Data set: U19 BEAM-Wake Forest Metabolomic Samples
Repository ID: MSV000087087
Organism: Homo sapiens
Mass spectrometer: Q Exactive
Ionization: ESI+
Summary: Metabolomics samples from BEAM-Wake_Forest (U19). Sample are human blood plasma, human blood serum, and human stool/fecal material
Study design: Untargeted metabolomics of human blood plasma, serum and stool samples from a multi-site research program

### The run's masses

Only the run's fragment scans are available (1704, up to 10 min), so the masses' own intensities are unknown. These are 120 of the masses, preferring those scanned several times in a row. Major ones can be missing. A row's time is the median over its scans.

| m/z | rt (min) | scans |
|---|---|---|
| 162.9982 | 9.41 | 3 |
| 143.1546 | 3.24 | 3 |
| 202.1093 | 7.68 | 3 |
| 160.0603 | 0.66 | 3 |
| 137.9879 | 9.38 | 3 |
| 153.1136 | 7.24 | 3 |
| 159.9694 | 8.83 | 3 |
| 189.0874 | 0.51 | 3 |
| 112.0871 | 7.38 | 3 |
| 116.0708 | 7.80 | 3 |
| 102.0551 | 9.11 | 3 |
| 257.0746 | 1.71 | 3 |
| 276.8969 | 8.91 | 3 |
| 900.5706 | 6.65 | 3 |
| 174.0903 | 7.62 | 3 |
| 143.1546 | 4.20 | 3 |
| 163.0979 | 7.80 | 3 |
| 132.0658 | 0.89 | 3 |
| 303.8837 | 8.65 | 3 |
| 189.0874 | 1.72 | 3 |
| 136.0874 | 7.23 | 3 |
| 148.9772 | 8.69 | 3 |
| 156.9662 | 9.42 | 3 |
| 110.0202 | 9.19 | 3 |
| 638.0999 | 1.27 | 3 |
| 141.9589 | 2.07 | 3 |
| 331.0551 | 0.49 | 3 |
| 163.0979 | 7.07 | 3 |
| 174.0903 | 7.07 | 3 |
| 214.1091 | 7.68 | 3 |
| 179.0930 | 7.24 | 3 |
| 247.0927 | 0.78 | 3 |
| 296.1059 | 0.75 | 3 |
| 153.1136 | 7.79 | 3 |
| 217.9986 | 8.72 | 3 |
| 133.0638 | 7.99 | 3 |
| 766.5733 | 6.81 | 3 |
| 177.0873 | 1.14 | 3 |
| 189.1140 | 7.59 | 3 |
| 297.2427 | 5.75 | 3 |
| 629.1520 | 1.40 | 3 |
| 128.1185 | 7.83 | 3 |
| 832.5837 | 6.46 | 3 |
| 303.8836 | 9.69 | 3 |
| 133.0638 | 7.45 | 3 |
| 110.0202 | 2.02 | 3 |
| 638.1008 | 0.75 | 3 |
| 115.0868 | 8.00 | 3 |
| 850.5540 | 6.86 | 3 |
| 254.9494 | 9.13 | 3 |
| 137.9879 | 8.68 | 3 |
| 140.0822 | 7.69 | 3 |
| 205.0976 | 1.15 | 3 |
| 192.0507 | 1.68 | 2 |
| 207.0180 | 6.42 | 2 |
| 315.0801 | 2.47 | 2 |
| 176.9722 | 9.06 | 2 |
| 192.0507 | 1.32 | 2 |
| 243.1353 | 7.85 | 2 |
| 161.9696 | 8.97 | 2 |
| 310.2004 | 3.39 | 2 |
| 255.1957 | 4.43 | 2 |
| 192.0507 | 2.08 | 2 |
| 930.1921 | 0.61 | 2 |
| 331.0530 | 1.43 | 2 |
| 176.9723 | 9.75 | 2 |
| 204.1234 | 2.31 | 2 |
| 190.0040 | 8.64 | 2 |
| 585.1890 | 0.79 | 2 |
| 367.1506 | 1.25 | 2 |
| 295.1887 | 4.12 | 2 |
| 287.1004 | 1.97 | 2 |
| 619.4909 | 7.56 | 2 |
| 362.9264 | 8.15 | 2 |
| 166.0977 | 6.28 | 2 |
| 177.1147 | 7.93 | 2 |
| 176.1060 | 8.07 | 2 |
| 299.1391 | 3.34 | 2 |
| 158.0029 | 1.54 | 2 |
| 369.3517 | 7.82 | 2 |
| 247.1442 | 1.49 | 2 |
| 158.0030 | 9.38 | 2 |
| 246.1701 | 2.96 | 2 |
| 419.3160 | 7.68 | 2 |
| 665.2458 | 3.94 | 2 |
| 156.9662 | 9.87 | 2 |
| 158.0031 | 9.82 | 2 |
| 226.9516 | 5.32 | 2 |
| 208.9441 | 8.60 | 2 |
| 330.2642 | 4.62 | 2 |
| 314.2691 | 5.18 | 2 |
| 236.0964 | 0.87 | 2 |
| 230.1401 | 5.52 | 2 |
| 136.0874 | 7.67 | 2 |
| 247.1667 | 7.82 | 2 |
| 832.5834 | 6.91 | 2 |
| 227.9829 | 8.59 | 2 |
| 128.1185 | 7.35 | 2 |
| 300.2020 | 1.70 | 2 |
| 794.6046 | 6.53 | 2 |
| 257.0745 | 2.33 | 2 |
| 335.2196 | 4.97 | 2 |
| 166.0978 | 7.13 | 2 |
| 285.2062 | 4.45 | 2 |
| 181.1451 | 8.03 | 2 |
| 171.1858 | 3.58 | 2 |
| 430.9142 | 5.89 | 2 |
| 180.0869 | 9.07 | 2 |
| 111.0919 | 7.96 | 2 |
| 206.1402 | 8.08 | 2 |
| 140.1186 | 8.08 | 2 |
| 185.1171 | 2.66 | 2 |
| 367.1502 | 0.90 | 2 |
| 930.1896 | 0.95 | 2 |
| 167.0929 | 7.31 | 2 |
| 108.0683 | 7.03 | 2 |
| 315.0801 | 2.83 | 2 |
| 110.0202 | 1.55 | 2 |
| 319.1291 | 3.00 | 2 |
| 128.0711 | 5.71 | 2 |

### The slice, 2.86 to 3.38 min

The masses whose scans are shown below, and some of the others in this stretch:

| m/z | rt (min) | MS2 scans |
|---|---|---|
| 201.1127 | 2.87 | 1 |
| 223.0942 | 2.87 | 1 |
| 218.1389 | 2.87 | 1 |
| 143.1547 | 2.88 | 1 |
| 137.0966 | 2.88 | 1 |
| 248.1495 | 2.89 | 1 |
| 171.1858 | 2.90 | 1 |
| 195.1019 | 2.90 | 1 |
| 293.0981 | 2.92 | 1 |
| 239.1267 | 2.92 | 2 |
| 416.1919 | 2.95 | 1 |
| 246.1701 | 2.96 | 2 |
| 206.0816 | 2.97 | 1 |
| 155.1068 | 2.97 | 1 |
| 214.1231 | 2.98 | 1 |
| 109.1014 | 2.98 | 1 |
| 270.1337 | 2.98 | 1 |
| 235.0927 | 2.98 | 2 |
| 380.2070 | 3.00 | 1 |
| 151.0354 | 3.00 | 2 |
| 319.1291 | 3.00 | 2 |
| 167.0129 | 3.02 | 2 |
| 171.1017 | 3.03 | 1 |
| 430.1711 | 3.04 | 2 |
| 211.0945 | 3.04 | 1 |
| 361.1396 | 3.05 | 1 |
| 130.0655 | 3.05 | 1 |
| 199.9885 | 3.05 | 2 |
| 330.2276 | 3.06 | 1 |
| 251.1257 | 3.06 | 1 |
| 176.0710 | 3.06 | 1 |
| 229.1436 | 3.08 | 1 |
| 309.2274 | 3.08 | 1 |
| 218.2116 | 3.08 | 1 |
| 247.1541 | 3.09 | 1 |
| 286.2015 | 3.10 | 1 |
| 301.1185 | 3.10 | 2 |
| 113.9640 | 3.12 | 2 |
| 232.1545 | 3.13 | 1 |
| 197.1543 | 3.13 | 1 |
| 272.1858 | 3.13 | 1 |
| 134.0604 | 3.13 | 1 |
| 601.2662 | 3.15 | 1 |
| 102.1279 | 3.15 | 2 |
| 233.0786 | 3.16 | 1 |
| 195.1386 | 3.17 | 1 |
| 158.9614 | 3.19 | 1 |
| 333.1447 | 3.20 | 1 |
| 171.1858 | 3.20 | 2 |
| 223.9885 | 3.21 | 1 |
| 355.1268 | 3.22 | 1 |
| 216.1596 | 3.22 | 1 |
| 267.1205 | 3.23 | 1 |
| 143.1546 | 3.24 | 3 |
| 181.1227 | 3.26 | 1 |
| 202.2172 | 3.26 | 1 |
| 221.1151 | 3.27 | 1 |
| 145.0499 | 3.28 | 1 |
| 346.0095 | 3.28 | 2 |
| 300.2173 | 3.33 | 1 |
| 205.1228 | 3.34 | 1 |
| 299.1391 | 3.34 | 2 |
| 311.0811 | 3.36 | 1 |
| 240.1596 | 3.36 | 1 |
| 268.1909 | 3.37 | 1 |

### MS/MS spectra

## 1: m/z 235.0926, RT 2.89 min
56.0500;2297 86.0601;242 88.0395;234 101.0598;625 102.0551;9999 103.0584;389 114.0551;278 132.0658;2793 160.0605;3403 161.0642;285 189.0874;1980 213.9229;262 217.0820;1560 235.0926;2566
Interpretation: Likely Ethylenediaminetriacetic acid, O=C(O)CNCCN(CC(=O)O)CC(=O)O (C8H14N2O6, [M+H]+).
Peaks:
235.0926 = precursor
217.0820 = C8H13N2O5+ (loss of H2O)
189.0874 = C7H13N2O4+ (loss of CH2O2)
160.0605 = C6H10NO4+ (piece *CCN(CC(=O)O)CC(=O)O)
132.0658 = C5H10NO3+ (loss of C3H5NO3)
102.0551 = C4H8NO2+ (piece *CCNCC(=O)O)
101.0598 = C5H9O2+ (loss of C3H6N2O4)
56.0500 = C3H6N+ (loss of C5H9NO6)
Chance of each structure for C8H14N2O6 [M+H]+:
Ethylenediaminetriacetic acid, O=C(O)CNCCN(CC(=O)O)CC(=O)O 0.71
none of these 0.29

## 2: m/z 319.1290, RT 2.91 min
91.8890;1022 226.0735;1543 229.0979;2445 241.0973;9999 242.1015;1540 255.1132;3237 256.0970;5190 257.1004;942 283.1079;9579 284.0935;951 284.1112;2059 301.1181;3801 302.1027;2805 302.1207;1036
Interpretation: Likely formula C16H18N2O5 ([M+H]+, ion C16H19N2O5+).
Peaks:
302.1027 = C16H16NO5+ (loss of NH3)
301.1181 = C16H17N2O4+ (loss of H2O)
283.1079 = C16H15N2O3+ (loss of 2 H2O)
256.0970 = C15H14NO3+ (loss of CH5NO2)
255.1132 = C15H15N2O2+ (loss of CH2O2 + H2O)
241.0973 = C14H13N2O2+ (loss of C2H6O3)
229.0979 = C13H13N2O2+ (loss of C3H6O3)
226.0735 = C13H10N2O2+•
Chance of each structure for C16H18N2O5 [M+H]+:
C=CC1=C(C)C(=O)NC1(O)C=C1NC(=O)C(CCC(=O)O)=C1C 0.19
C=CC1=C(C)C(=O)NC1=CC1(O)NC(=O)C(CCC(=O)O)=C1C 0.08
C=CC1=C(C)C(O)(C=C2NC(=O)C(CCC(=O)O)=C2C)NC1=O 0.06
none of these 0.67

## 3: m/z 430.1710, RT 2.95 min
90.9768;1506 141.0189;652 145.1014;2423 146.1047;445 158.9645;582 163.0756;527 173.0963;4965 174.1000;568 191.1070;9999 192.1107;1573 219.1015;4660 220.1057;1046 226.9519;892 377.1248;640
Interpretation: Likely formula C19H24O10 ([M+NH4]+, ion C19H28NO10+).
Peaks:
377.1248 = C19H21O8+ (loss of 2 H2O + NH3)
219.1015 = C13H15O3+
191.1070 = C12H15O2+
173.0963 = C12H13O+
163.0756 = C10H11O2+
145.1014 = C11H13+
141.0189 = C6H5O4+
Chance of each structure for C19H24O10 [M+NH4]+:
CC(Cc1ccc(C(C)C(=O)OC2OC(C(=O)O)C(O)C(O)C2O)cc1)C(=O)O 0.14
CC(Cc1ccc(C(C)C(=O)O)cc1)C(=O)OC1OC(C(=O)O)C(O)C(O)C1O (in silico) 0.04
none of these 0.82

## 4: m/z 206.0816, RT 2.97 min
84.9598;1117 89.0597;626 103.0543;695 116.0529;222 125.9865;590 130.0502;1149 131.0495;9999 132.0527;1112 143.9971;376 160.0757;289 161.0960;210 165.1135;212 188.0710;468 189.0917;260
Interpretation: Ion formula probably C11H12NO3+.
Peaks:
188.0710 = C11H10NO2+ (loss of H2O)
131.0495 = C9H7O+ (loss of C2H5NO2)
130.0502 = C5H8NO3+ (loss of C6H4)
103.0543 = C8H7+ (loss of C3H5NO3)
Chance of each structure for C11H11NO3 [M+H]+:
N-Cinnamoylglycine, O=C(O)CNC(=O)C=Cc1ccccc1 0.34
none of these 0.66

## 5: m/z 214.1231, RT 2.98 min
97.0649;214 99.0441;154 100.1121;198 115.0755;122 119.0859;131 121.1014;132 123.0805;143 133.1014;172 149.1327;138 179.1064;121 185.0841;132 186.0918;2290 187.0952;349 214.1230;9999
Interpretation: Ion formula probably C14H16NO+.
Peaks:
214.1230 = precursor
186.0918 = C12H12NO+ (loss of C2H4)
133.1014 = C10H13+ (loss of C4H3NO)
123.0805 = C8H11O+ (loss of C6H5N)
121.1014 = C9H13+ (loss of C5H3NO)
119.0859 = C9H11+ (loss of C5H5NO)
97.0649 = C6H9O+ (loss of C8H7N)

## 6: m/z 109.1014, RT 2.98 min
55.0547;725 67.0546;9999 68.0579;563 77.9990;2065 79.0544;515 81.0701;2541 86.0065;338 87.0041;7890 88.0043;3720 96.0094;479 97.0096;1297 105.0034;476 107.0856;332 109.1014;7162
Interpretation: Ion formula C8H13+; adduct and structure open. This scan alone may not settle the call.

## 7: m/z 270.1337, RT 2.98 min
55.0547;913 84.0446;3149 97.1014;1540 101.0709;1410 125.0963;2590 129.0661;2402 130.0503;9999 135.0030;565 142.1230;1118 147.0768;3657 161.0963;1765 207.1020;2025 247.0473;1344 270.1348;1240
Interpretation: Ion formula probably C13H20NO5+. This scan alone may not settle the call.
Peaks:
270.1348 = precursor
207.1020 = C12H15O3+ (loss of CH5NO2)
161.0963 = C11H13O+ (loss of C2H7NO4)
125.0963 = C8H13O+ (loss of C5H7NO4)
97.1014 = C7H13+ (loss of C6H7NO5)
55.0547 = C4H7+

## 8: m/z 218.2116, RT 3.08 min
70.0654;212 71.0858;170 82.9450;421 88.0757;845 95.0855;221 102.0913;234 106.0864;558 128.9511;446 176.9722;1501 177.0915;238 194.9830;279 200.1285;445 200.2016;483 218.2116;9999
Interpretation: Ion formula C12H28NO2+; adduct and structure open.

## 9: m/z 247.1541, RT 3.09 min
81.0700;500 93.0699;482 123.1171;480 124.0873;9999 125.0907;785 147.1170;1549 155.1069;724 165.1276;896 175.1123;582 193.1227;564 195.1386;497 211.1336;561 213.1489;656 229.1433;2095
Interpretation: Likely formula C12H22O5 ([M+H]+, ion C12H23O5+).

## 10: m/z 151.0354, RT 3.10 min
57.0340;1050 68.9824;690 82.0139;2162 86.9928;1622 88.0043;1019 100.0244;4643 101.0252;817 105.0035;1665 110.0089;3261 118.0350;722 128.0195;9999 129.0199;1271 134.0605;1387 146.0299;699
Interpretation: Likely magnesium adduct ion: MgC5H7N2O2+.

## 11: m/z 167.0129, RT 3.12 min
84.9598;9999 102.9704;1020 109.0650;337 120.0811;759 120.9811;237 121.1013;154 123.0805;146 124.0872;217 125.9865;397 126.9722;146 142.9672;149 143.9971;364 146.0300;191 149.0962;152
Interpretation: Likely calcium adduct ion: CaC5H7N2O2+.

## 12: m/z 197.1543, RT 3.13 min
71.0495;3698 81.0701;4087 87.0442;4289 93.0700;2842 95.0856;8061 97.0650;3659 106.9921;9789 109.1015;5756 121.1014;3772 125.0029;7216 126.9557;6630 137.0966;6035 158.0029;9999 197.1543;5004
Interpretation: Ion formula probably C12H21O2+.
Peaks:
197.1543 = precursor
137.0966 = C9H13O+ (loss of C3H8O)
121.1014 = C9H13+ (loss of C3H8O2)
109.1015 = C8H13+ (loss of C4H8O2)
97.0650 = C6H9O+ (loss of C6H12O)
95.0856 = C7H11+ (loss of C5H10O2)
93.0700 = C7H9+ (loss of C5H12O2)
87.0442 = C4H7O2+ (loss of C8H14)
81.0701 = C6H9+ (loss of C6H12O2)
71.0495 = C4H7O+ (loss of C8H14O)

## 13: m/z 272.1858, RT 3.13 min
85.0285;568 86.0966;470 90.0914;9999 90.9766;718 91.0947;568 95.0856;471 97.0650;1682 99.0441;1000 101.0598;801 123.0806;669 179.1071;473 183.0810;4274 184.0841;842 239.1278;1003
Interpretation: Ion formula probably C14H26NO4+.
Peaks:
179.1071 = C11H15O2+
123.0806 = C8H11O+ (loss of C6H15NO3)
101.0598 = C5H9O2+ (loss of C9H17NO2)
99.0441 = C5H7O2+ (loss of C9H19NO2)
97.0650 = C6H9O+ (loss of C8H17NO3)
95.0856 = C7H11+ (loss of C7H15NO4)
90.0914 = C4H12NO+ (loss of C10H14O3)
86.0966 = C5H12N+ (loss of C9H14O4)
85.0285 = C4H5O2+ (loss of C10H21NO2)

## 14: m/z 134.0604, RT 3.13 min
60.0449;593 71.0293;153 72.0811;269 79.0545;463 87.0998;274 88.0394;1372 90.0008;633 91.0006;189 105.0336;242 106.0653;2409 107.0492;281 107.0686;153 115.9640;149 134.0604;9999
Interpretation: Likely formula C8H7NO ([M+H]+, ion C8H8NO+).
Peaks:
134.0604 = precursor
107.0492 = C7H7O+ (loss of HCN)
106.0653 = C7H8N+ (loss of CO)
105.0336 = C7H5O+ (loss of CH3N)
79.0545 = C6H7+ (loss of C2HNO)
Chance of each structure for C8H7NO [M+H]+:
2-Oxindole, O=C1Cc2ccccc2N1 0.17
3-hydroxyindole, Oc1c[nH]c2ccccc12 0.04
Isoindolin-1-one, OC1=NCc2ccccc21 0.04
5-hydroxyindole, Oc1ccc2[nH]ccc2c1 0.03
none of these 0.72

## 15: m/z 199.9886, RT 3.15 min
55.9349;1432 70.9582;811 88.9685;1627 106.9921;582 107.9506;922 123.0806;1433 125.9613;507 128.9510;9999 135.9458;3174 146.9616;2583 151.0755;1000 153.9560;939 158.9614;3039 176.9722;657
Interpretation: Reads as inorganic or metal-containing ion.

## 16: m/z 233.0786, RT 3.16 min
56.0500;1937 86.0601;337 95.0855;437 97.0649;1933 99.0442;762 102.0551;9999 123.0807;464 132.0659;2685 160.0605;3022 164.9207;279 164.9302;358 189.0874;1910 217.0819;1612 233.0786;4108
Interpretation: Ion formula C11H14NaO4+; adduct and structure open. Another ion of the same compound would help confirm this. Some main peaks are unassigned, so the spectrum may be mixed.

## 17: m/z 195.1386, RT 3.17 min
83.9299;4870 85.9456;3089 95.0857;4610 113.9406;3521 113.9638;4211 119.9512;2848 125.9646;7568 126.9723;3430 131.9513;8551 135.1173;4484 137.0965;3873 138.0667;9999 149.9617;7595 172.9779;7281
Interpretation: Ion formula probably C12H19O2+. Some main peaks are unassigned, so the spectrum may be mixed.

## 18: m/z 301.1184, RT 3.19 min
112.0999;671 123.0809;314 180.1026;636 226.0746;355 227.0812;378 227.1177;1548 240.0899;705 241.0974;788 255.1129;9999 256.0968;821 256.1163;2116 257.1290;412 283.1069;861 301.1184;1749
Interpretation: Ion formula C16H17N2O4+; adduct and structure open.
Peaks:
301.1184 = precursor
257.1290 = C15H17N2O2+ (loss of CO2)
256.0968 = C15H14NO3+ (loss of CH3NO)
255.1129 = C15H15N2O2+ (loss of CH2O2)
241.0974 = C14H13N2O2+ (loss of C2H4O2)
227.1177 = C14H15N2O+ (loss of C2H2O3)
180.1026 = C10H14NO2+ (loss of C6H3NO2)

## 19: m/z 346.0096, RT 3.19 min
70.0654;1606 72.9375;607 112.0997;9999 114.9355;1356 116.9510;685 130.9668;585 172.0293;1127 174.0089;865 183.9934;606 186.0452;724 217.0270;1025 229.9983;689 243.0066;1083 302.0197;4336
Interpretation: Precursor loses CO2 to 302.0197. Fragments with one fitting formula: 70.0654 C4H8N+. Often a marker: 70.0654 (proline immonium); isomers are possible.

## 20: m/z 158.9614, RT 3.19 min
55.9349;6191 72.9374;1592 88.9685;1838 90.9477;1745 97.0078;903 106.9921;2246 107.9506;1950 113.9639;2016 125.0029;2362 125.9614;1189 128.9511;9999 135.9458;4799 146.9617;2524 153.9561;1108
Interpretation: Reads as salt cluster ion.

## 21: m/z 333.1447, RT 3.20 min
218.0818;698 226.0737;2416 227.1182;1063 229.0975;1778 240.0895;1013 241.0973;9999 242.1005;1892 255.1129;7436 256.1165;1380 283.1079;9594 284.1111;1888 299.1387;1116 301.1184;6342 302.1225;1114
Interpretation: Likely formula C17H20N2O5 ([M+H]+, ion C17H21N2O5+).
Peaks:
301.1184 = C16H17N2O4+ (loss of CH4O)
283.1079 = C16H15N2O3+
255.1129 = C15H15N2O2+ (loss of C2H6O3)
241.0973 = C14H13N2O2+ (loss of C3H8O3)
240.0895 = C14H12N2O2+•
229.0975 = C13H13N2O2+ (loss of C4H8O3)
227.1182 = C14H15N2O+ (loss of C3H6O4)
226.0737 = C13H10N2O2+•
218.0818 = C12H12NO3+ (loss of C5H9NO2)

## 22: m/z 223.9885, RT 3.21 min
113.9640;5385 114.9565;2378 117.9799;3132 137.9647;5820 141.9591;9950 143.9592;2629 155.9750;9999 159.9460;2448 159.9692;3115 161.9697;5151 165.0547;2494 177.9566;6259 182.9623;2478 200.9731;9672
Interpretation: Reads as inorganic or metal-containing ion.

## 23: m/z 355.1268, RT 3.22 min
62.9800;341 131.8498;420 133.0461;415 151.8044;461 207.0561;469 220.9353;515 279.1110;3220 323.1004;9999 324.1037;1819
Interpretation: Comes out with scan 21, and together they fit one molecule, C17H20N2O5, as [M+H]+ there and [M+Na]+ here. That would make the ion C17H20N2NaO5+.
Peaks:
323.1004 = C16H16N2NaO4+ (loss of CH4O)
279.1110 = C15H16N2NaO2+ (loss of C2H4O3)

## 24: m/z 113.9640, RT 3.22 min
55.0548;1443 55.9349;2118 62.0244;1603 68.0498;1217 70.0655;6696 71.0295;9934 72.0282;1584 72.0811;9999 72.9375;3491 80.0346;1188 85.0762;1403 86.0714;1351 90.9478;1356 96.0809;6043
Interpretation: Likely iron adduct ion: FeC2H4NO+. This scan alone may not settle the call.

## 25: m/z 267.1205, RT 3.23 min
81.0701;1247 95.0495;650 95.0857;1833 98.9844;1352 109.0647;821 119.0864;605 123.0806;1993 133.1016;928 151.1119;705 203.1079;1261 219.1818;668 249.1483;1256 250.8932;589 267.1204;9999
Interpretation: Likely formula C12H20O5 ([M+Na]+, ion C12H20NaO5+). This scan alone may not settle the call.
Peaks:
267.1204 = precursor
151.1119 = C10H15O+ (loss of C2H5NaO4)
133.1016 = C10H13+
123.0806 = C8H11O+ (loss of C4H9NaO4)
119.0864 = C9H11+
109.0647 = C7H9O+ (loss of C5H11NaO4)
95.0857 = C7H11+ (loss of C5H9NaO5)
95.0495 = C6H7O+ (loss of C6H13NaO4)
81.0701 = C6H9+ (loss of C6H11NaO5)

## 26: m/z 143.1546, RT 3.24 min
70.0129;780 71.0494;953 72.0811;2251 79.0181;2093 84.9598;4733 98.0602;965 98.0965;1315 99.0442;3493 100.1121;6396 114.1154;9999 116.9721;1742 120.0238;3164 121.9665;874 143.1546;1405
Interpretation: Likely formula C8H18N2 ([M+H]+, ion C8H19N2+).
Peaks:
143.1546 = precursor
100.1121 = C6H14N+ (loss of C2H5N)
98.0965 = C6H12N+ (loss of C2H7N)
72.0811 = C4H10N+ (loss of C4H9N)

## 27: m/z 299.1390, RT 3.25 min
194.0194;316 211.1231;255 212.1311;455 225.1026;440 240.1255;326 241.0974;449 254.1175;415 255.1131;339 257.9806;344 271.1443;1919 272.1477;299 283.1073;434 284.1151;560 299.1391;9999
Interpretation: Ion formula C17H19N2O3+; adduct and structure open.
Peaks:
299.1391 = precursor
284.1151 = C16H16N2O3+•
283.1073 = C16H15N2O3+ (loss of CH4)
271.1443 = C16H19N2O2+ (loss of CO)
255.1131 = C15H15N2O2+ (loss of C2H4O)
254.1175 = C16H16NO2+ (loss of CH3NO)
241.0974 = C14H13N2O2+ (loss of C3H6O)
240.1255 = C15H16N2O+•
225.1026 = C14H13N2O+ (loss of C3H6O2)
212.1311 = C14H16N2+•
211.1231 = C14H15N2+ (loss of C3H4O3)

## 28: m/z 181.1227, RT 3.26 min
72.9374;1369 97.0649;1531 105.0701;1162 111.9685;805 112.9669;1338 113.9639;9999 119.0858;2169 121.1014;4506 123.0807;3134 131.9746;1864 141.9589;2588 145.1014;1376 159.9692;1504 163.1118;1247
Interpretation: Likely formula C11H16O2 ([M+H]+, ion C11H17O2+). Some main peaks are unassigned, so the spectrum may be mixed.

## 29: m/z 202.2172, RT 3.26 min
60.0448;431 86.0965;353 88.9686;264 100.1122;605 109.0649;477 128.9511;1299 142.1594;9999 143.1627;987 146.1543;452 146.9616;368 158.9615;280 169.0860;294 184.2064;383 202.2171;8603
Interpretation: Likely formula C12H27NO ([M+H]+, ion C12H28NO+).
Peaks:
202.2171 = precursor
146.1543 = C8H20NO+ (loss of C4H8)
142.1594 = C9H20N+ (loss of C3H8O)
100.1122 = C6H14N+ (loss of C6H14O)
60.0448 = C2H6NO+ (loss of C10H22)
Chance of each structure for C12H27NO [M+H]+:
4-(dibutylamino)butan-2-ol, CCCCN(CCCC)CCC(C)O (in silico) 0.12
none of these 0.88

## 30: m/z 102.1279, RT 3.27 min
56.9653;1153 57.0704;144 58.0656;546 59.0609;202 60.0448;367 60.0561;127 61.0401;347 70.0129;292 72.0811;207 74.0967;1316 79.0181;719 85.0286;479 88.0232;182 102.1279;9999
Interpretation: Likely formula C6H15N ([M+H]+, ion C6H16N+).

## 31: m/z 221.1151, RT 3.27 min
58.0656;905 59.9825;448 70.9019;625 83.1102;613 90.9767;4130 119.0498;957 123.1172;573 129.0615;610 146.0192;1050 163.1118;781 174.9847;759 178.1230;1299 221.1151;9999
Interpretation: Ion formula C11H18NaO3+; adduct and structure open. Another ion of the same compound would help confirm this.

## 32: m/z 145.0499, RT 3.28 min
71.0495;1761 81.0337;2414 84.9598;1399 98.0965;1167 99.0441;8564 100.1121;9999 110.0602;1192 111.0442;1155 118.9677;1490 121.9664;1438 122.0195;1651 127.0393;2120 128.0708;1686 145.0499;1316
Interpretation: Ion formula C6H9O4+; adduct and structure open. Some main peaks are unassigned, so the spectrum may be mixed.

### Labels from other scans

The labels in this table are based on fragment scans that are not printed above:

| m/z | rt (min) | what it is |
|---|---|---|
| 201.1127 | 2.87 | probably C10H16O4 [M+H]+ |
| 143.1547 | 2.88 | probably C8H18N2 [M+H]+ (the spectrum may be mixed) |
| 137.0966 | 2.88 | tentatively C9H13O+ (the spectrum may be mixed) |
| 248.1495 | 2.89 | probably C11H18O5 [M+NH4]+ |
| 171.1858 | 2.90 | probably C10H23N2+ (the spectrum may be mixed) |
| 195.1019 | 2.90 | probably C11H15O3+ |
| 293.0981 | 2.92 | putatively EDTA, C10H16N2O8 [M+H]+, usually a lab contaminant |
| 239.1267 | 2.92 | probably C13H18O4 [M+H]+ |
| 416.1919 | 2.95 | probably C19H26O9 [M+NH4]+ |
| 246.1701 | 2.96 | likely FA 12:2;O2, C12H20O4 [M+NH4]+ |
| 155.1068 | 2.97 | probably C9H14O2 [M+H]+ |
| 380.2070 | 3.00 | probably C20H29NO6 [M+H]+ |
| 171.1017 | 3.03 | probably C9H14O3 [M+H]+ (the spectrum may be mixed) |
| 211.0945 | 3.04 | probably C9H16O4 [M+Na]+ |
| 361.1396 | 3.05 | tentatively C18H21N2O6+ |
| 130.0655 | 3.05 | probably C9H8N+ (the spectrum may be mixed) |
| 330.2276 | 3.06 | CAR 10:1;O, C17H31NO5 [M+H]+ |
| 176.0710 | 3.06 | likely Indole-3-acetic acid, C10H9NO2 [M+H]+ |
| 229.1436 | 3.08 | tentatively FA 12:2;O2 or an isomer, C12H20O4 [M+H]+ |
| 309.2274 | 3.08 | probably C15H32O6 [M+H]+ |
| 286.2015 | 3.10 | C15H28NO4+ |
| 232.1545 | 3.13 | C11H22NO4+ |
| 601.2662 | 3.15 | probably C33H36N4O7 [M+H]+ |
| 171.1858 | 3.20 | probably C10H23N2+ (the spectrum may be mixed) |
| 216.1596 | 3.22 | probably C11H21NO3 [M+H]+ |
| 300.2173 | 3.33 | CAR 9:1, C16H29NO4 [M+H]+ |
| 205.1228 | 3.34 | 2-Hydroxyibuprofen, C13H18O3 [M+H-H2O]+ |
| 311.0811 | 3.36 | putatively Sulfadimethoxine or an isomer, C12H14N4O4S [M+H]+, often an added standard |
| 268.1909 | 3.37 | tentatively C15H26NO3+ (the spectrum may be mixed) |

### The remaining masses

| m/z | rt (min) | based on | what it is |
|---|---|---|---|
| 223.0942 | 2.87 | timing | probably [M+Na]+ of the molecule that gives 201.1127 (C10H16O4) |
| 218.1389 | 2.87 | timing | probably [M+NH4]+ of the molecule that gives 201.1127 (C10H16O4) |
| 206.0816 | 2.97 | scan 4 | tentatively C11H12NO3+ |
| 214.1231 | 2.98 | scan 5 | tentatively C14H16NO+ |
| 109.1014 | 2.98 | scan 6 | probably C8H13+ |
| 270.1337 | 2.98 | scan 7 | tentatively C13H20NO5+ |
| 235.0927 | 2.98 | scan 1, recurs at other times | likely Ethylenediaminetriacetic acid, C8H14N2O6 [M+H]+ (perhaps background, or a peak's tail) |
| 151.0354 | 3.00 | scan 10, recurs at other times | probably a magnesium adduct ion (perhaps background, or a peak's tail) |
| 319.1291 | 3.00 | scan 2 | probably C16H18N2O5 [M+H]+ |
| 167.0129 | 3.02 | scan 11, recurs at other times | probably a calcium adduct ion (perhaps background, or a peak's tail) |
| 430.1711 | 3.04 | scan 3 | probably C19H24O10 [M+NH4]+ |
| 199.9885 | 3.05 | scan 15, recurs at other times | probably an inorganic or metal-containing ion (perhaps background, or a peak's tail) |
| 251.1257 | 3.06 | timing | probably [M+Na]+ of the molecule that gives 229.1436 (tentatively FA 12:2;O2 or an isomer) |
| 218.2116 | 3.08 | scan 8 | probably C12H28NO2+ |
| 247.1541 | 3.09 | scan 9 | probably C12H22O5 [M+H]+ |
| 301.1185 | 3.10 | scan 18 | C16H17N2O4+ |
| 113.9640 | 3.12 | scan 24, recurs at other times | probably an iron adduct ion (perhaps background, or a peak's tail) |
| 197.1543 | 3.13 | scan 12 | tentatively C12H21O2+ |
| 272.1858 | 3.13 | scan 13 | tentatively C14H26NO4+ |
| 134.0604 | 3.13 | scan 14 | probably C8H7NO [M+H]+ |
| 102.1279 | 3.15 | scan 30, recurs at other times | probably C6H15N [M+H]+ (perhaps background, or a peak's tail) |
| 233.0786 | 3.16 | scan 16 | probably C11H14NaO4+ (the spectrum may be mixed) |
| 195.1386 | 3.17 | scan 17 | tentatively C12H19O2+ (the spectrum may be mixed) |
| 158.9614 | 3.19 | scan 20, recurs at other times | probably a salt cluster ion (perhaps background, or a peak's tail) |
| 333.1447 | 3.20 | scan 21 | probably C17H20N2O5 [M+H]+ |
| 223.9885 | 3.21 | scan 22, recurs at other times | probably an inorganic or metal-containing ion (perhaps background, or a peak's tail) |
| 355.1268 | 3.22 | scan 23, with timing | probably [M+Na]+ of the molecule that gives 333.1447 (C17H20N2O5) |
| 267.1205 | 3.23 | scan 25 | probably C12H20O5 [M+Na]+ |
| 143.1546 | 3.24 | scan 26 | probably C8H18N2 [M+H]+ |
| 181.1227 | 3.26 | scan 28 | probably C11H16O2 [M+H]+ (the spectrum may be mixed) |
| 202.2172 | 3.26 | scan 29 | probably C12H27NO [M+H]+ |
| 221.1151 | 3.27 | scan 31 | probably C11H18NaO3+ |
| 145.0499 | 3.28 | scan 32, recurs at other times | probably C6H9O4+ (the spectrum may be mixed) (perhaps background, or a peak's tail) |
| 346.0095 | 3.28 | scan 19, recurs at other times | unknown (perhaps background, or a peak's tail) |
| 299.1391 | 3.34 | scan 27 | C17H19N2O3+ |
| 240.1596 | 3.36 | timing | probably [M+NH4]+ of the molecule that gives 205.1228 (2-Hydroxyibuprofen) |

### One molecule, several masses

- At 2.87 min, 3 masses probably come from one molecule, C10H16O4: 201.1127 [M+H]+, 223.0942 [M+Na]+ and 218.1389 [M+NH4]+.
- At 3.08 min, 2 masses probably come from one molecule, tentatively FA 12:2;O2 or an isomer (C12H20O4): 229.1436 [M+H]+ and 251.1257 [M+Na]+.
- At 3.20 min, 2 masses probably come from one molecule, C17H20N2O5: 333.1447 [M+H]+ and 355.1268 [M+Na]+.
- At 3.34 min, 2 masses probably come from one molecule, 2-Hydroxyibuprofen (C13H18O3): 205.1228 [M+H-H2O]+ and 240.1596 [M+NH4]+.